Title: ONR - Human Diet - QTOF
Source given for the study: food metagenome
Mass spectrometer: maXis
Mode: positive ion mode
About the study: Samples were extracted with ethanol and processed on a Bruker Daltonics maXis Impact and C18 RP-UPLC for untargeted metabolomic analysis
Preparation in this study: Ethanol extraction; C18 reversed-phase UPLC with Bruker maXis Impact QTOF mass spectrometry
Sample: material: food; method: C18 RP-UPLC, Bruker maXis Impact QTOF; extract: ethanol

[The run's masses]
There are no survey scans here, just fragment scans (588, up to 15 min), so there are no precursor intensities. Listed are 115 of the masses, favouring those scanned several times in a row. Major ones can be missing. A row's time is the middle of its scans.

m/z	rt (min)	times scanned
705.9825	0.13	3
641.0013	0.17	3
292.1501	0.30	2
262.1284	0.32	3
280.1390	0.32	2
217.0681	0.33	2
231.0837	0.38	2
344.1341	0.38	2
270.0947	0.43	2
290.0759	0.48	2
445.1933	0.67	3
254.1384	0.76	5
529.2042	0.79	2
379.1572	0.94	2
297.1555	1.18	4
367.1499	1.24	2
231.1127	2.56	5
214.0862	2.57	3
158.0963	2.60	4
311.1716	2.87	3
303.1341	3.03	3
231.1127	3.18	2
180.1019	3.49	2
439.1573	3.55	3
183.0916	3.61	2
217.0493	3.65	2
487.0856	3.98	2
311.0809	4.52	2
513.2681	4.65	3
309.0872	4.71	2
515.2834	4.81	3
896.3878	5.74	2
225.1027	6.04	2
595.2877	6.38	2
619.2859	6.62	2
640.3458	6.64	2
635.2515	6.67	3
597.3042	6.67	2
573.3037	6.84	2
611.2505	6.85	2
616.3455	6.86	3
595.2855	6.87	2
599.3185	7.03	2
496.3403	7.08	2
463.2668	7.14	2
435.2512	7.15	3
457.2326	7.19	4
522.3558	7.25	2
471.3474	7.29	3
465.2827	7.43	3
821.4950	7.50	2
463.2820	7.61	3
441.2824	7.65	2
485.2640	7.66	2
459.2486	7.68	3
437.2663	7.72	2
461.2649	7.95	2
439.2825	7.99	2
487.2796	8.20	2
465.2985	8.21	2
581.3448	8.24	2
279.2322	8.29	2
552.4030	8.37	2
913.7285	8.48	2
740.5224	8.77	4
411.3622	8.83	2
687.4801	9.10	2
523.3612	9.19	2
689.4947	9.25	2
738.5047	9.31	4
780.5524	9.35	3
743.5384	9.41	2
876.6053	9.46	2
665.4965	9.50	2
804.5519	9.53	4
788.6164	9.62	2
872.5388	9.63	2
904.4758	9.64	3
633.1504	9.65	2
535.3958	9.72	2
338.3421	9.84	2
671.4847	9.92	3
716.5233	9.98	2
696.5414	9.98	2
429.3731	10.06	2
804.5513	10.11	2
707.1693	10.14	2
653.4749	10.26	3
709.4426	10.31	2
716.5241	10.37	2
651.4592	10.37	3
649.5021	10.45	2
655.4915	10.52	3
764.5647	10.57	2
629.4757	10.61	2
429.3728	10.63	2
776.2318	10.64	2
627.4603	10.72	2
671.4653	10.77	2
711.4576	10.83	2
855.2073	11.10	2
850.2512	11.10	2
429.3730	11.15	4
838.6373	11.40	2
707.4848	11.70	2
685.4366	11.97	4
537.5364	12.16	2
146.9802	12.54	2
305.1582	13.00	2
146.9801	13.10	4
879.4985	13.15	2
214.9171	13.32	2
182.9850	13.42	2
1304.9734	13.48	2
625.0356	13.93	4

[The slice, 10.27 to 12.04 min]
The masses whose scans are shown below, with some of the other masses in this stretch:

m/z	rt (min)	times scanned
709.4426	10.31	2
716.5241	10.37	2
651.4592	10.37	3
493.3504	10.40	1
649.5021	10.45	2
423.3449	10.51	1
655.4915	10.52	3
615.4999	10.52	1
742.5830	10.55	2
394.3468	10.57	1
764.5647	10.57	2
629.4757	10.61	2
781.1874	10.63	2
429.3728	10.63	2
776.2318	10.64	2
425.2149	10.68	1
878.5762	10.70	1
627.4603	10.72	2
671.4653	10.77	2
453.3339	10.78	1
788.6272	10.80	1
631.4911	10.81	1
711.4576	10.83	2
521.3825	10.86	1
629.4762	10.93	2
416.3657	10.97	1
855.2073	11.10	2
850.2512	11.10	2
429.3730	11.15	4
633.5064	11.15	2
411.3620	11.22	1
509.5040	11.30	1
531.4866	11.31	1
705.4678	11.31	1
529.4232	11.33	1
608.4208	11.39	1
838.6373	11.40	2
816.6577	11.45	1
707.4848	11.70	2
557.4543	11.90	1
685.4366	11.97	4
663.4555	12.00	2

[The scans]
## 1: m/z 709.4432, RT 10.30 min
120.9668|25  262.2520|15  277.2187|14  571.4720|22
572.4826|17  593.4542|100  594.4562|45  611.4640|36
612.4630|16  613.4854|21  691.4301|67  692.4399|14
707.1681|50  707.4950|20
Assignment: Tentative composition C37H67NaO9P+.

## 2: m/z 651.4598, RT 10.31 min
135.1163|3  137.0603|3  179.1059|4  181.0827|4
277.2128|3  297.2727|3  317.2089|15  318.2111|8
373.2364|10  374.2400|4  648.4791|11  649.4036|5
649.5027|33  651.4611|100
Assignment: Composition C39H64NaO6+; not identified further. A better scan would help confirm this.

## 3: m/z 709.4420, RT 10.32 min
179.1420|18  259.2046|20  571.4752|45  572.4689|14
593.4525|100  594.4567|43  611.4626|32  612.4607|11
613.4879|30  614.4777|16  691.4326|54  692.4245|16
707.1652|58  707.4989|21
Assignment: Tentative composition C37H67NaO9P+.

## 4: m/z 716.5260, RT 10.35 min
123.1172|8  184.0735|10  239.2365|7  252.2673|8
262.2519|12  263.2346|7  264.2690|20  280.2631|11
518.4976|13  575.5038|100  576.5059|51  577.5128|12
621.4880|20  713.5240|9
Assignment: Composition C39H75NO8P+; not identified further. A better scan would help confirm this.
Peaks: 621.4880 C37H68NO4P+•; 575.5038 C37H67O4+ (loss of C2H8NO4P); 280.2631 C18H34NO+; 264.2690 C18H34N+; 262.2519 C18H32N+; 239.2365 C16H31O+; 184.0735 C5H15NO4P+; 123.1172 C9H15+

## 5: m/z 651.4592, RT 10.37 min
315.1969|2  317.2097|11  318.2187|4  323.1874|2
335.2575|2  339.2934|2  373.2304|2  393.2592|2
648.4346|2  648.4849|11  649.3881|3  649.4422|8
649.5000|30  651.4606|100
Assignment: Tentative composition C39H64NaO6+. A better scan would help confirm this.

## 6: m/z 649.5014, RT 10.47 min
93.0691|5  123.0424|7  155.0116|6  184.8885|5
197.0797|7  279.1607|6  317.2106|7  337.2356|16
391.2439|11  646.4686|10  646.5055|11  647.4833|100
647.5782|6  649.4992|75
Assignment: Tentative composition C37H70NaO7+. A better scan would help confirm this.

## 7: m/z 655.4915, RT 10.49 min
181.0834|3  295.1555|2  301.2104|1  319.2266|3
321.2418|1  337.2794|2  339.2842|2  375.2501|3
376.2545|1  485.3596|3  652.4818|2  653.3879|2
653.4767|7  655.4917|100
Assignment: Tentative composition C39H68NaO6+. A better scan would help confirm this.

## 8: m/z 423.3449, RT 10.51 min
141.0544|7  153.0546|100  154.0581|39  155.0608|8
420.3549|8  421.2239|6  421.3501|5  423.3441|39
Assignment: Tentative composition C24H48NaO4+.

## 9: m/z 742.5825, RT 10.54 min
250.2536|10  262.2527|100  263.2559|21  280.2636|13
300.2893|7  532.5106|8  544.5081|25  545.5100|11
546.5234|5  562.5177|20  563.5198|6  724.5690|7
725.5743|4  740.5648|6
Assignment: Ion C42H80NO9+, likely [M+H]+ of C42H79NO9; structure open.
Peaks: 562.5177 C36H68NO3+ (loss of C6H12O6); 546.5234 C36H68NO2+ (loss of C6H12O7); 544.5081 C36H66NO2+ (loss of C6H14O7); 300.2893 C18H38NO2+; 280.2636 C18H34NO+; 262.2527 C18H32N+; 250.2536 C17H32N+

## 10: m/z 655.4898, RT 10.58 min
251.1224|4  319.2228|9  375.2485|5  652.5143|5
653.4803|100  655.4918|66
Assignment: Tentative composition C39H68NaO6+. A better scan would help confirm this.

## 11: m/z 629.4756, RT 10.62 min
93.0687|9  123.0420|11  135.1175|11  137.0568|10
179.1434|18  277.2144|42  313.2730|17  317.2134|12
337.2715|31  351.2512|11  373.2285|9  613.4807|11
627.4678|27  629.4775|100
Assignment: Tentative composition C37H66NaO6+.
Peaks: 629.4775 precursor; 351.2512 C19H36NaO4+; 337.2715 C19H38NaO3+; 313.2730 C19H37O3+; 277.2144 C16H30NaO2+; 179.1434 C12H19O+; 137.0568 C6H10NaO2+; 135.1175 C10H15+; 123.0420 C5H8NaO2+

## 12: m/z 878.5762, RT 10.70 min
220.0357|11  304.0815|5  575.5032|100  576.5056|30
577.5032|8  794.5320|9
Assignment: Composition C45H85NO13P+; not identified further.
Peaks: 794.5320 C44H77NO9P+; 577.5032 C33H69O7+; 575.5032 C37H67O4+; 304.0815 C15H14NO6+; 220.0357 C11H8O5+•

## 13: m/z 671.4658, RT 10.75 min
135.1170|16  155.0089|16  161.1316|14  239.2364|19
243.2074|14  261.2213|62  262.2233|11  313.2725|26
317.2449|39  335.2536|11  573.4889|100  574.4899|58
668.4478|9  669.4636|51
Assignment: Probably PA 34:3, C37H67O8P, as [M+H]+. A better scan would help confirm this.
Peaks: 573.4889 C37H65O4+ (loss of H3PO4); 313.2725 C19H37O3+; 261.2213 C18H29O+; 239.2364 C16H31O+; 161.1316 C12H17+; 135.1170 C10H15+

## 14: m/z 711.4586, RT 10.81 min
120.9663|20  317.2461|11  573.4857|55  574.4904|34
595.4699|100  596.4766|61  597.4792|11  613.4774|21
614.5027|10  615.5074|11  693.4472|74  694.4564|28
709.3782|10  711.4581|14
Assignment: Mass differences fit H2O to 693.4472. No formula scored well. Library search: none.

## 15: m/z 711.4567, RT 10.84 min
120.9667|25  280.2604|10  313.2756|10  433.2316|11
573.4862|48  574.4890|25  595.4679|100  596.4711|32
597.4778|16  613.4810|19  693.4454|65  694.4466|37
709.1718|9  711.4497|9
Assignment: Mass differences fit H2O to 693.4454. No formula scored well. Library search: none.

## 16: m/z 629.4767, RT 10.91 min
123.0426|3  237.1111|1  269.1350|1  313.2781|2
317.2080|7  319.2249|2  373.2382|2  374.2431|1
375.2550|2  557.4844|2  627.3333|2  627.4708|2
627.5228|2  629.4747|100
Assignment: Tentative composition C37H66NaO6+. A better scan would help confirm this.

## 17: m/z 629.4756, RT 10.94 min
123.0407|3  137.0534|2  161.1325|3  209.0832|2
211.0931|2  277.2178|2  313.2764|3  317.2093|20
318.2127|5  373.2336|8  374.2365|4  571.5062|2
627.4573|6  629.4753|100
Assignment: Tentative composition C37H66NaO6+.
Peaks: 629.4753 precursor; 373.2336 C21H34NaO4+; 317.2093 C18H30NaO3+; 211.0931 C9H16NaO4+; 161.1325 C12H17+; 123.0407 C5H8NaO2+

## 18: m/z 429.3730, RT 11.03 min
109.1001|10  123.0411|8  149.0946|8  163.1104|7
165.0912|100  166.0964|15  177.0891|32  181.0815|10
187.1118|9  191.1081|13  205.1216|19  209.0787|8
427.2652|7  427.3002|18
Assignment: Composition C29H49O2+; not identified further. A better scan would help confirm this.
Peaks: 205.1216 C13H17O2+; 187.1118 C13H15O+; 165.0912 C10H13O2+

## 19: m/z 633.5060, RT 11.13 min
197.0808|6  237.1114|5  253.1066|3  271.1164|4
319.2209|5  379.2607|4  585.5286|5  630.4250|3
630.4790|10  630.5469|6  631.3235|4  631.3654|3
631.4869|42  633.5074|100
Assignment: Composition C37H70NaO6+; not identified further. A better scan would help confirm this.

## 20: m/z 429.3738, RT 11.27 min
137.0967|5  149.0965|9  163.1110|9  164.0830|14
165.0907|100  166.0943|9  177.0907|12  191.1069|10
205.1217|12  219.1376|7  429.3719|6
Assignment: Ion C29H49O2+, likely [M+H]+ of C29H48O2; structure open.
Peaks: 429.3719 precursor; 219.1376 C14H19O2+; 205.1217 C13H17O2+; 191.1069 C12H15O2+; 177.0907 C11H13O2+; 165.0907 C10H13O2+; 164.0830 C10H12O2+•; 163.1110 C11H15O+; 149.0965 C10H13O+; 137.0967 C9H13O+

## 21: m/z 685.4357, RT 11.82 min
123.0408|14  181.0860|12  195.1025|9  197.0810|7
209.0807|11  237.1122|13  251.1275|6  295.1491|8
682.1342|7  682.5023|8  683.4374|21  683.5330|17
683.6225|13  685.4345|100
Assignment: Tentative composition C42H63NaO4P+. Another ion of the same compound would help confirm this.

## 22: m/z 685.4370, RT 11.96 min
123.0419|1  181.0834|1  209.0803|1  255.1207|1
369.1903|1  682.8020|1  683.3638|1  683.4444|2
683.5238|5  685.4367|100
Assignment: Composition C42H63NaO4P+; not identified further. Another ion of the same compound would help confirm this.

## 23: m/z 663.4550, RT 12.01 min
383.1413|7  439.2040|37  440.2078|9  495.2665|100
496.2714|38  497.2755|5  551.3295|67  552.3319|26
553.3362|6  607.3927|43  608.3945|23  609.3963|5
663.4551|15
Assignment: Level 2: Tris(2,4-di-tert-butylphenyl)phosphate | C42H63O4P | [M+H]+ | CC(C)(C)c1ccc(OP(=O)(Oc2ccc(C(C)(C)C)cc2C(C)(C)C)Oc2ccc(C(C)(C)C)cc2C(C)(C)C)c(C(C)(C)C)c1 Regioisomers cannot be ruled out by MS2.
Peaks: 663.4551 precursor; 607.3927 C38H56O4P+ (loss of C4H8); 551.3295 C34H48O4P+ (loss of C8H16); 495.2665 C30H40O4P+ (loss of C12H24); 439.2040 C26H32O4P+; 383.1413 C22H24O4P+

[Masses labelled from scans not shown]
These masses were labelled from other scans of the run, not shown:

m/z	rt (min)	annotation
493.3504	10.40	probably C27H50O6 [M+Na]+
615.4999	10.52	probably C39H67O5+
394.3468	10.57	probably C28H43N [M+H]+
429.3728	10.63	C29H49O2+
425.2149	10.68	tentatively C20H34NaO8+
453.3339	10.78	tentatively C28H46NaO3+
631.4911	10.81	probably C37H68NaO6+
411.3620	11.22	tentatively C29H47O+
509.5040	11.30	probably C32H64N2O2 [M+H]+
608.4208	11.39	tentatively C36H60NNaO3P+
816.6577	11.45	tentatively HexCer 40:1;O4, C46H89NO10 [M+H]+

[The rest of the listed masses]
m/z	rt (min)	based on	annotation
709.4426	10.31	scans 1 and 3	tentatively C37H67NaO9P+
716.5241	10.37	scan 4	probably C39H75NO8P+
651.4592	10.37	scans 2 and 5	probably C39H64NaO6+
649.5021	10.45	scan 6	tentatively C37H70NaO7+
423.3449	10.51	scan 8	tentatively C24H48NaO4+
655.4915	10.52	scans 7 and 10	tentatively C39H68NaO6+
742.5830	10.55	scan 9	probably C42H79NO9 [M+H]+
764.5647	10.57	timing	probably [M+Na]+ of the molecule that gives 742.5830 (C42H79NO9)
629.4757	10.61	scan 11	tentatively C37H66NaO6+
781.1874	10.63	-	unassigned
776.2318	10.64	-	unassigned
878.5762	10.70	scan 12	C45H85NO13P+
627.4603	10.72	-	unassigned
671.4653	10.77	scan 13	likely PA 34:3, C37H67O8P [M+H]+
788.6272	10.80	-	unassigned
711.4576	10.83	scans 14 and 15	unassigned
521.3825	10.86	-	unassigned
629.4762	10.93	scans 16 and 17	tentatively C37H66NaO6+
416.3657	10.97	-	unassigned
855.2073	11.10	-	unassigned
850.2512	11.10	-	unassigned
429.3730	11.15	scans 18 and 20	probably C29H48O2 [M+H]+
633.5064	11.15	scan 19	probably C37H70NaO6+
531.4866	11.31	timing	probably [M+Na]+ of the molecule that gives 509.5040 (C32H64N2O2)
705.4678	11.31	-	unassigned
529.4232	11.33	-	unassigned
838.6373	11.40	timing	probably [M+Na]+ of the molecule that gives 816.6577 (tentatively HexCer 40:1;O4)
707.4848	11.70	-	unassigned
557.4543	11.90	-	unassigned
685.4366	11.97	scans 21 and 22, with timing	probably [M+Na]+ of the molecule that gives 663.4555 (putatively Tris(2,4-di-tert-butylphenyl)phosphate), usually a lab contaminant
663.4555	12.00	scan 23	putatively Tris(2,4-di-tert-butylphenyl)phosphate, C42H63O4P [M+H]+, usually a lab contaminant

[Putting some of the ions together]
- At 10.55 min, 2 masses probably come from one molecule, C42H79NO9: 742.5830 [M+H]+ and 764.5647 [M+Na]+.
- At 11.30 min, 2 masses probably come from one molecule, C32H64N2O2: 509.5040 [M+H]+ and 531.4866 [M+Na]+.
- At 11.45 min, 2 masses probably come from one molecule, tentatively HexCer 40:1;O4 (C46H89NO10): 816.6577 [M+H]+ and 838.6373 [M+Na]+.
- At 12.00 min, 2 masses probably come from one molecule, putatively Tris(2,4-di-tert-butylphenyl)phosphate (C42H63O4P), usually a lab contaminant: 663.4555 [M+H]+ and 685.4366 [M+Na]+.